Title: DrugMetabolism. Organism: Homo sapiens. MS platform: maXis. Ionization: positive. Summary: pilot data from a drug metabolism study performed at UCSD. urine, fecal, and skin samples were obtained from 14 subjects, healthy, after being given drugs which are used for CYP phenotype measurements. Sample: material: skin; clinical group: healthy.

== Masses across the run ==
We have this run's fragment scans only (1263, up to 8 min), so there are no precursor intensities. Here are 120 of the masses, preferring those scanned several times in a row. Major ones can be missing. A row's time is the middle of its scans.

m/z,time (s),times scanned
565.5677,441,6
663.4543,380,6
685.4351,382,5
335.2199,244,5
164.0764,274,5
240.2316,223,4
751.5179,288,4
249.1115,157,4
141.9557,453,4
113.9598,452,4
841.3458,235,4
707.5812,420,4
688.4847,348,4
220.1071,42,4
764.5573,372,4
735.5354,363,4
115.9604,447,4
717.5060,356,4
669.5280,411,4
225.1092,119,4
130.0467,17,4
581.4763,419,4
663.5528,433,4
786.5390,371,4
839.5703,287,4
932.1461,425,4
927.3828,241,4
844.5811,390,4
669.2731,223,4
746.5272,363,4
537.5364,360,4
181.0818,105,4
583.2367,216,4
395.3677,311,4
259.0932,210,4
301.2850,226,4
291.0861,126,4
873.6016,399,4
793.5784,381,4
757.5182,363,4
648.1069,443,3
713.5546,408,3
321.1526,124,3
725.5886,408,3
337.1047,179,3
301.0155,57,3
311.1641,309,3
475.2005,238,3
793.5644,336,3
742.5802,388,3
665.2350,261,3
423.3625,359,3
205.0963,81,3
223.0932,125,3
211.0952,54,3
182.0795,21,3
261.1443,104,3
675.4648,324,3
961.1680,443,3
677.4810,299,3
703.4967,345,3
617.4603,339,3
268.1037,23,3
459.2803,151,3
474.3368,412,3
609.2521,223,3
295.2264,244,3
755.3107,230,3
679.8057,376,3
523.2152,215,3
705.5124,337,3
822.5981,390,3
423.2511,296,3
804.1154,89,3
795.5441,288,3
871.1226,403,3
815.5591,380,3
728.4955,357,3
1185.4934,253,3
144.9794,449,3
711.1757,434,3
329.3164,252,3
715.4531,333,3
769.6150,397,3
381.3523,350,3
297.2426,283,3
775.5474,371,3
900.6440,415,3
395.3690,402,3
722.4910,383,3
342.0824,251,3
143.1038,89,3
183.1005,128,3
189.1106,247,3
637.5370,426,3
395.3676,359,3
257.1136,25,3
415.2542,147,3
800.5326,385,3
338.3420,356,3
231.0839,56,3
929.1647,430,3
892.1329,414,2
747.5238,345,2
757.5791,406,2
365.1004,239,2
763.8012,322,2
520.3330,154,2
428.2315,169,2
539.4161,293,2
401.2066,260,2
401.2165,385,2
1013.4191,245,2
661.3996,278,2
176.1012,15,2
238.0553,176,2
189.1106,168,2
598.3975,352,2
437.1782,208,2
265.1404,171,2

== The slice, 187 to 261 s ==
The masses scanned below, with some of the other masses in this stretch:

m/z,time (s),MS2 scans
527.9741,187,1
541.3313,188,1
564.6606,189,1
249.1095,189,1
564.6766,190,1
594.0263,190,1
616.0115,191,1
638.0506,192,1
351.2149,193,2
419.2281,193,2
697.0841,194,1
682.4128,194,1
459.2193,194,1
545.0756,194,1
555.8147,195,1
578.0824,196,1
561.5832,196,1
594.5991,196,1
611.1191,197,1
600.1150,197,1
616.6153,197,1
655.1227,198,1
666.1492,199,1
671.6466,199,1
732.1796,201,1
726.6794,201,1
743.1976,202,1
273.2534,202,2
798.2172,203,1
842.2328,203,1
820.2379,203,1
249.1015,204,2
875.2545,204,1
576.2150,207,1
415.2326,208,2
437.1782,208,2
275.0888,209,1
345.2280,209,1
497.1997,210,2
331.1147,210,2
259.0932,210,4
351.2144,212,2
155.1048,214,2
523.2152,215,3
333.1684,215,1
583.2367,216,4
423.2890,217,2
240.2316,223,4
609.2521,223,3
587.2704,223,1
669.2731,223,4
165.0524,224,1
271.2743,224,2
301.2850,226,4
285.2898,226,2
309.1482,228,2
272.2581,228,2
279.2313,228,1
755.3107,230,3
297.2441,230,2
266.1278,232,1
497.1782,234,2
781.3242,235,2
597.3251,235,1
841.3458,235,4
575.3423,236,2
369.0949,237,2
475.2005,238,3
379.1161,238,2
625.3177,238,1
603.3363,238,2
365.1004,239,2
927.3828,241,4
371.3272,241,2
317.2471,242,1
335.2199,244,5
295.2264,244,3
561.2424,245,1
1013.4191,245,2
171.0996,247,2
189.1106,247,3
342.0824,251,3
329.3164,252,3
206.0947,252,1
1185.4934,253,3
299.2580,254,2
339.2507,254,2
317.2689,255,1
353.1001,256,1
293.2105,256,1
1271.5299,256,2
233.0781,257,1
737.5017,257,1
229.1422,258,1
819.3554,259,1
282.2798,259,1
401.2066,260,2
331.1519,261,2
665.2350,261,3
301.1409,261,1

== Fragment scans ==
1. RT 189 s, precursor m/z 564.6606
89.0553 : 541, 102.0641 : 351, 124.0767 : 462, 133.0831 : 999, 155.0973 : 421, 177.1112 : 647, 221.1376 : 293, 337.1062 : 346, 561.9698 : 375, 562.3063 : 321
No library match. Formula: undetermined. Small ions: 124.0767 C7H10NO+, 102.0641 C3H8N3O+.

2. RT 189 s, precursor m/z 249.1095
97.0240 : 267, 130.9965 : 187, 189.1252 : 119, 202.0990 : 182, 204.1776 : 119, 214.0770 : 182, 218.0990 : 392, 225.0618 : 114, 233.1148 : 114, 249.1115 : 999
Best ion formula, uncertain: C14H17O4+. A better scan would help confirm this.

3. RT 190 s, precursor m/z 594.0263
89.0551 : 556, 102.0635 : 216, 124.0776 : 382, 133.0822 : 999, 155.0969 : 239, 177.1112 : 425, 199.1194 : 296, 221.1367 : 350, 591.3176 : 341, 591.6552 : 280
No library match. Formula: undetermined.

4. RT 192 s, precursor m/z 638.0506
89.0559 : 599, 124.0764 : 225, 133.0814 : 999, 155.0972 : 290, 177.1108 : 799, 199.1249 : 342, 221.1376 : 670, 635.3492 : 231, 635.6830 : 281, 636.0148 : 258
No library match. Formula: undetermined. Small ions: 124.0764 C7H10NO+.

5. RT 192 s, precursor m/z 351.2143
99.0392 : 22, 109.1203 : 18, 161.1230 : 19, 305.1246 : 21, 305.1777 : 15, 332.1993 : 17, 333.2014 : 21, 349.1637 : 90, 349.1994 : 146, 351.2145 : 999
Best ion formula, uncertain: C20H31O5+. A better scan would help confirm this.

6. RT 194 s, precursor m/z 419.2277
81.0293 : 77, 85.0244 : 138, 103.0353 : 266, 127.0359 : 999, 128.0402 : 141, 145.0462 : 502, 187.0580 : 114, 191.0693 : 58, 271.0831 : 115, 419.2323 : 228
Best ion formula, uncertain: C20H35O9+. A better scan would help confirm this. Some main peaks are unassigned, so the spectrum may be mixed.

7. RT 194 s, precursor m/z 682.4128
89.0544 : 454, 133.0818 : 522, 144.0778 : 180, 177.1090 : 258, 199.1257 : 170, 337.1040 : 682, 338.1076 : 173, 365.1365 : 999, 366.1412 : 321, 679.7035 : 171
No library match. Formula: undetermined.

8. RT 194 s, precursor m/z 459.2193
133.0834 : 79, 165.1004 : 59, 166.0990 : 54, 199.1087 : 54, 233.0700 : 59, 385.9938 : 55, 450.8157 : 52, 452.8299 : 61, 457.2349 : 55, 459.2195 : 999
The ion is C20H36NaO10+. A better scan would help confirm this.

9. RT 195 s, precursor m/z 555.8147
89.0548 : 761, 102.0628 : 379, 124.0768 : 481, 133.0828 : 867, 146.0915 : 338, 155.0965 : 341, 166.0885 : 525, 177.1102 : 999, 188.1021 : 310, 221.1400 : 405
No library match. Formula: undetermined. Small ions: 124.0768 C7H10NO+.

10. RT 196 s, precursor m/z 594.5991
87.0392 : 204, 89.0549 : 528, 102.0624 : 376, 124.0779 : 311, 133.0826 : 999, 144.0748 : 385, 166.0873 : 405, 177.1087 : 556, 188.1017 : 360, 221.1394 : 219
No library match. Formula: undetermined. Small ions: 144.0748 C5H10N3O2+.

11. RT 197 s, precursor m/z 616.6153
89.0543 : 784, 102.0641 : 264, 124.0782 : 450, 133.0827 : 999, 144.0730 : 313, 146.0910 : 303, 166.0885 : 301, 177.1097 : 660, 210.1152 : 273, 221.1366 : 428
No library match. Formula: undetermined. Small ions: 102.0641 C3H8N3O+.

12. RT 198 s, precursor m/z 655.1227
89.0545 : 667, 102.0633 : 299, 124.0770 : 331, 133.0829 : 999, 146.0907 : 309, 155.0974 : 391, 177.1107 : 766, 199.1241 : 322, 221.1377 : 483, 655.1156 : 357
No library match. Formula: undetermined.

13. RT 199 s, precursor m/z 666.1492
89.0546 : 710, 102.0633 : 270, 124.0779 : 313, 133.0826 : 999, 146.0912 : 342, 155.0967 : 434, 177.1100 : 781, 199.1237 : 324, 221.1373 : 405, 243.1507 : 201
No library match. Formula: undetermined.

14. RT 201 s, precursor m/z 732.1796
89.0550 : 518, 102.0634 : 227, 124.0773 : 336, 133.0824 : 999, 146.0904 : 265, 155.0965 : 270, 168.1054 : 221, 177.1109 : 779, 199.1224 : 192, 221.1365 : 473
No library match. Formula: undetermined. Small ions: 146.0904 C5H12N3O2+.

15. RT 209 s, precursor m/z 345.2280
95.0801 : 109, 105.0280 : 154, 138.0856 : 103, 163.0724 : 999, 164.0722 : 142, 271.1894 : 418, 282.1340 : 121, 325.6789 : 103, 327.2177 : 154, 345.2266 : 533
Best ion formula, uncertain: C18H33O6+. The call may need more than this one scan. Some main peaks are unassigned, so the spectrum may be mixed.

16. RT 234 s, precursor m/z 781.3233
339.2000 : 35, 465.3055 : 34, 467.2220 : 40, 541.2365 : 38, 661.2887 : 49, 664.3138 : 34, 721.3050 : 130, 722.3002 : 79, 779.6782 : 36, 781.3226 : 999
Best ion formula, uncertain: C36H54NaO17+. A better scan would help confirm this.
Peaks:
- 339.2000 C15H31O8+
- 465.3055 C23H45O9+
- 661.2887 C34H45O13+
- 781.3226 precursor

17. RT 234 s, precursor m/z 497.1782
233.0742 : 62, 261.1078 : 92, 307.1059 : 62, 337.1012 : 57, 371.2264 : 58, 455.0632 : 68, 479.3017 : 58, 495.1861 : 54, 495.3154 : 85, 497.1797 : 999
The ion is C25H30NaO9+. A better scan would help confirm this.

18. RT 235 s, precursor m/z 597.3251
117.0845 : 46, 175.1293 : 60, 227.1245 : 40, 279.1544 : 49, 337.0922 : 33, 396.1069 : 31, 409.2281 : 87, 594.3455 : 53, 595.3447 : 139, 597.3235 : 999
The ion is C29H50NaO11+. A better scan would help confirm this.

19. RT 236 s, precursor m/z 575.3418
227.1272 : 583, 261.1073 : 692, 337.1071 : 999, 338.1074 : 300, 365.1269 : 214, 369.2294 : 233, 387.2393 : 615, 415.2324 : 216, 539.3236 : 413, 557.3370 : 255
Best ion formula, uncertain: C29H51O11+. A better scan would help confirm this.

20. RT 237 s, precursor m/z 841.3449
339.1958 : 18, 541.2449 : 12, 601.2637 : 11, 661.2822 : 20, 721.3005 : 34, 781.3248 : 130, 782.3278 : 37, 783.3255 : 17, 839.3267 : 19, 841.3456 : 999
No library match. Formula: undetermined. Neutral losses: C2H4O2 to 781.3248, C6H12O6 to 661.2822.

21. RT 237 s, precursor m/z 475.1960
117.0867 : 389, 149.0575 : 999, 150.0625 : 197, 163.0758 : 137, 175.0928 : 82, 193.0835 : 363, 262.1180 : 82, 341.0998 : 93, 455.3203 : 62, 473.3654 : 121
C25H31O9+; most likely C25H30O9 as [M+H]+. No structure assigned. Likely class: Benzene and substituted derivatives. A better scan would help confirm this.
Peaks:
- 149.0575 C9H9O2+
- 163.0758 C10H11O2+
- 193.0835 C11H13O3+
- 341.0998 C19H17O6+

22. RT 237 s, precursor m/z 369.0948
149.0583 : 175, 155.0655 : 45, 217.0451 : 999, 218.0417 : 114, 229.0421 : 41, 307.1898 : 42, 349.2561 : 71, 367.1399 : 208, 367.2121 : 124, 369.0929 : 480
Best ion formula, uncertain: C18H18NaO7+. A better scan would help confirm this.
Peaks:
- 155.0655 C6H12NaO3+
- 217.0451 C10H10NaO4+
- 369.0929 precursor

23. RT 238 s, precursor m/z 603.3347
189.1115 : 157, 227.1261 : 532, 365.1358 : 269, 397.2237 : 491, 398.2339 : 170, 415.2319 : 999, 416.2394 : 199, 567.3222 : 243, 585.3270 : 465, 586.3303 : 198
Best ion formula, uncertain: C30H51O12+.
Peaks:
- 189.1115 C9H17O4+
- 227.1261 C12H19O4+
- 397.2237 C21H33O7+
- 415.2319 C21H35O8+
- 585.3270 C30H49O11+

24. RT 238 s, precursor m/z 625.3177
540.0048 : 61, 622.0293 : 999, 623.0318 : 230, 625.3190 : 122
Best ion formula, uncertain: C30H50NaO12+. This ion alone may not settle the call. Some main peaks are unassigned, so the spectrum may be mixed.

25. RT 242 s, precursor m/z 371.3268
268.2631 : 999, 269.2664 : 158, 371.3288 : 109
Best ion formula, uncertain: C21H43N2O3+.
Peaks:
- 268.2631 C17H34NO+
- 371.3288 precursor

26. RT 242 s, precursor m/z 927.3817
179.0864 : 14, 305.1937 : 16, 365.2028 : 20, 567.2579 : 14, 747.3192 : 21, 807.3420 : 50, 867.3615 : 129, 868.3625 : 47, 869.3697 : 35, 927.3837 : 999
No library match. Formula: undetermined. Neutral losses: C2H4O2 to 867.3615, C6H12O6 to 747.3192.

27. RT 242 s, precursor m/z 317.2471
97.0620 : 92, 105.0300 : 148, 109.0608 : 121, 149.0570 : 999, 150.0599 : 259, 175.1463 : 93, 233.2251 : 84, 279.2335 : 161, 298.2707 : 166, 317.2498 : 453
Best ion formula, uncertain: C21H33O2+. Some main peaks are unassigned, so the spectrum may be mixed.

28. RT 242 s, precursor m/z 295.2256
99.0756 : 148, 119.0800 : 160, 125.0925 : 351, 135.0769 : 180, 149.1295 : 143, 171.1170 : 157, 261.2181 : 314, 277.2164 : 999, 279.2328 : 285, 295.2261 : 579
Best ion formula, uncertain: C18H31O3+.

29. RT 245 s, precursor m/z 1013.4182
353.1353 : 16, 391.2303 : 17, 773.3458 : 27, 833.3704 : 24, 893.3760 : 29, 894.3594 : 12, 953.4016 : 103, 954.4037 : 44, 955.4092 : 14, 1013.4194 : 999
Best ion formula, uncertain: C46H70NaO23+. A better scan would help confirm this.

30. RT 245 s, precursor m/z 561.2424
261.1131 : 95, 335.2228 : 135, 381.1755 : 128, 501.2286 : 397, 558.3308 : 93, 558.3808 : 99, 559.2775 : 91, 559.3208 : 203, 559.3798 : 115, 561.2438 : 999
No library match. Formula: undetermined. Neutral losses: C6H12O6 to 381.1755.

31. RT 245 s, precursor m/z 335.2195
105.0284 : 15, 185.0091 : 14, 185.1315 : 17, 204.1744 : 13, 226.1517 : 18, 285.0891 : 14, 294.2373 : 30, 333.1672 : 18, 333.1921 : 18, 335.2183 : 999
Best ion formula, uncertain: C18H32NaO4+. A better scan would help confirm this.

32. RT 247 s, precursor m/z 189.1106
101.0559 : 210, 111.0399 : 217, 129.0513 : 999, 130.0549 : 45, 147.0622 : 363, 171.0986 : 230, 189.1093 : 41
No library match. Formula: undetermined. Neutral losses: H2O to 171.0986, C3H6 to 147.0622.

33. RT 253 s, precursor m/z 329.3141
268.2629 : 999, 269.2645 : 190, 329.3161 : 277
Likely N,N-dimethyl-3-(tetradecanoylamino)propan-1-amine oxide, CCCCCCCCCCCCCC(=O)NCCC[N+](C)(C)[O-] or a close isomer (C19H40N2O2, [M+H]+).
Peaks:
- 268.2629 C17H34NO+
- 329.3161 precursor

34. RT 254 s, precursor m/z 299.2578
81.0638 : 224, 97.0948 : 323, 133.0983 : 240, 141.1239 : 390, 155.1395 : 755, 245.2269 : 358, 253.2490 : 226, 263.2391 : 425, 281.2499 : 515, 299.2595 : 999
Best ion formula, uncertain: C18H35O3+. Some main peaks are unassigned, so the spectrum may be mixed.

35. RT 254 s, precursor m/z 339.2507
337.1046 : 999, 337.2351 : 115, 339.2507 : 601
Best ion formula, uncertain: C18H36NaO4+.

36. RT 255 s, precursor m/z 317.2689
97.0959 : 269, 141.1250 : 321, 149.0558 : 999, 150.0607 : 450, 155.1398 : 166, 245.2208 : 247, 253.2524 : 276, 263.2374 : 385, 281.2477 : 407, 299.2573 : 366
The ion is C18H37O4+. This ion alone may not settle the call. Some main peaks are unassigned, so the spectrum may be mixed.

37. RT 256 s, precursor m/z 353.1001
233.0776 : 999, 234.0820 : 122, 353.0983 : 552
C18H18NaO6+; most likely C18H18O6 as [M+Na]+. No structure assigned.
Possible structures for C18H18O6 [M+Na]+ (probability):
- O=C(OCCOCCOC(=O)c1ccccc1O)c1ccccc1 (in silico) (0.22)
- something else (0.78)

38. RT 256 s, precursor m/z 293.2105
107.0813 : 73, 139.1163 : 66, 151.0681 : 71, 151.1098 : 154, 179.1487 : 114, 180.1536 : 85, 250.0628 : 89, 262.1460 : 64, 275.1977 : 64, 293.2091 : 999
Best ion formula, uncertain: C18H29O3+.

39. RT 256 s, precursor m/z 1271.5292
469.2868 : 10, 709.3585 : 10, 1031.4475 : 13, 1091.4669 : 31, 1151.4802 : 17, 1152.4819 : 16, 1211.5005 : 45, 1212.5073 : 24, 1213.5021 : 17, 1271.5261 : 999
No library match. Formula: undetermined. Neutral losses: C2H4O2 to 1211.5005, C6H12O6 to 1091.4669.

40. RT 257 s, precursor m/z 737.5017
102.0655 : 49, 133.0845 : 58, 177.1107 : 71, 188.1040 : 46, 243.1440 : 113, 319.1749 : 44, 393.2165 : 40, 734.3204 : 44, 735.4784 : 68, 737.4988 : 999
Best ion formula, uncertain: C36H74NaO13+. This ion alone may not settle the call.

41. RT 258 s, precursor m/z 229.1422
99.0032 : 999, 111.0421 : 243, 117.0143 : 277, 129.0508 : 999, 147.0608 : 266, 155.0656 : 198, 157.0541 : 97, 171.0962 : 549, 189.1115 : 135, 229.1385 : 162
The ion is C12H21O4+. A better scan would help confirm this. Some main peaks are unassigned, so the spectrum may be mixed.

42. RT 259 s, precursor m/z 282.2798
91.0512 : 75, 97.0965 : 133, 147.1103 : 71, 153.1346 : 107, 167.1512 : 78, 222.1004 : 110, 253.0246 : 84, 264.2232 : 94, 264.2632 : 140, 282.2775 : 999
Best ion formula, uncertain: C18H36NO+. A better scan would help confirm this.

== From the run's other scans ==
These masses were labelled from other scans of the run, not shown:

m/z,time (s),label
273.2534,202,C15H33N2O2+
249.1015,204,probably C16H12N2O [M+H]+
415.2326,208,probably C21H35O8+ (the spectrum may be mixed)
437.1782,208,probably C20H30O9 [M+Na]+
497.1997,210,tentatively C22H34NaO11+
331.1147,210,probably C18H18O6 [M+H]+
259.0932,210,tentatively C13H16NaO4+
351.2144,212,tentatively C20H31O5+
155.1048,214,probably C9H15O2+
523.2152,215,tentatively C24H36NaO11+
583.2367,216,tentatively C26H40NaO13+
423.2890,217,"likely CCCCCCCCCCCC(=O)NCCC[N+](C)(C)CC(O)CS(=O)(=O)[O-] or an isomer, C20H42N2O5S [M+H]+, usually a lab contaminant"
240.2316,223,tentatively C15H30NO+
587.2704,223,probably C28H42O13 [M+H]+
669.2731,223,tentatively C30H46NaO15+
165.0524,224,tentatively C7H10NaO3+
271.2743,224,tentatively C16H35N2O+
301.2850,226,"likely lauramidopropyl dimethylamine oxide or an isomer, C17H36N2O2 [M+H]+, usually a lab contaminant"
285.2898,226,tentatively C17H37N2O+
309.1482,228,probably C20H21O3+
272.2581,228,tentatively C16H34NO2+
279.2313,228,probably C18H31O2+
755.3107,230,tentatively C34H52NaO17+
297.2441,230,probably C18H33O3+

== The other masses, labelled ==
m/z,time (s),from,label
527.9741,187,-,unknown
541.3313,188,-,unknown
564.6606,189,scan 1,unknown
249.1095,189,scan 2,tentatively C14H17O4+
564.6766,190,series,"probably a PEG-type polymer or detergent, one of a series with steps of C2H4O"
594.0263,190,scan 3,unknown
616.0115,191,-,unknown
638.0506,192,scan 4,unknown
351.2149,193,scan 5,tentatively C20H31O5+
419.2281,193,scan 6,tentatively C20H35O9+ (the spectrum may be mixed)
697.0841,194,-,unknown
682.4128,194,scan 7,unknown
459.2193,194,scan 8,probably C20H36NaO10+
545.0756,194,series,"probably a PEG-type polymer or detergent, one of a series with steps of C2H4O"
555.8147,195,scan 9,unknown
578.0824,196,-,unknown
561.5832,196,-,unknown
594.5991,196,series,"probably a PEG-type polymer or detergent, one of a series with steps of C2H4O"
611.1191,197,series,"probably a PEG-type polymer or detergent, one of a series with steps of C2H4O"
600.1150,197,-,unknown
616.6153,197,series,"probably a PEG-type polymer or detergent, one of a series with steps of C2H4O"
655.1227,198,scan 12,unknown
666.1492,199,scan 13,unknown
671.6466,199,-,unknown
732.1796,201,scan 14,unknown
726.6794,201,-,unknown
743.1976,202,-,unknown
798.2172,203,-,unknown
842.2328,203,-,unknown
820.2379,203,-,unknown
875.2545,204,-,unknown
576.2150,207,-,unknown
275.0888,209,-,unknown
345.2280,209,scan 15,tentatively C18H33O6+ (the spectrum may be mixed)
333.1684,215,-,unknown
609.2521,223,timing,probably [M+Na]+ of the molecule that gives 587.2704 (C28H42O13)
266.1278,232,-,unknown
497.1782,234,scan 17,probably C25H30NaO9+
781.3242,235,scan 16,tentatively C36H54NaO17+
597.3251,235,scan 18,probably C29H50NaO11+
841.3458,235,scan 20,unknown
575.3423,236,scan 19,tentatively C29H51O11+
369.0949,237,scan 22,tentatively C18H18NaO7+
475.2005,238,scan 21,probably C25H30O9 [M+H]+
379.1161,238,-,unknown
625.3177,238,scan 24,tentatively C30H50NaO12+ (the spectrum may be mixed)
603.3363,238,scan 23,tentatively C30H51O12+
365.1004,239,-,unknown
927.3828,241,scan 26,unknown
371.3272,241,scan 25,tentatively C21H43N2O3+
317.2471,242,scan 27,tentatively C21H33O2+ (the spectrum may be mixed)
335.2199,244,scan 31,tentatively C18H32NaO4+
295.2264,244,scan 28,tentatively C18H31O3+
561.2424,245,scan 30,unknown
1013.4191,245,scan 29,tentatively C46H70NaO23+
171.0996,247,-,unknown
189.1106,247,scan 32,unknown
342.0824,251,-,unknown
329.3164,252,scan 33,"likely N,N-dimethyl-3-(tetradecanoylamino)propan-1-amine oxide or an isomer, C19H40N2O2 [M+H]+, usually a lab contaminant"
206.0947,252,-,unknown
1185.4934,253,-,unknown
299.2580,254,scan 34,tentatively C18H35O3+ (the spectrum may be mixed)
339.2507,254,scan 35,tentatively C18H36NaO4+
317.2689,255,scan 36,probably C18H37O4+ (the spectrum may be mixed)
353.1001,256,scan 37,probably C18H18O6 [M+Na]+
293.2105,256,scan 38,tentatively C18H29O3+
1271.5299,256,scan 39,unknown
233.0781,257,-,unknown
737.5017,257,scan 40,tentatively C36H74NaO13+
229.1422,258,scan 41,probably C12H21O4+ (the spectrum may be mixed)
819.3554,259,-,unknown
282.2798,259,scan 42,tentatively C18H36NO+
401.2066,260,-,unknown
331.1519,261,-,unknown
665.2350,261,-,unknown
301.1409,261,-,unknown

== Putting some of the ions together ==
- At 223 s, 2 masses probably come from one molecule, C28H42O13: 587.2704 [M+H]+ and 609.2521 [M+Na]+.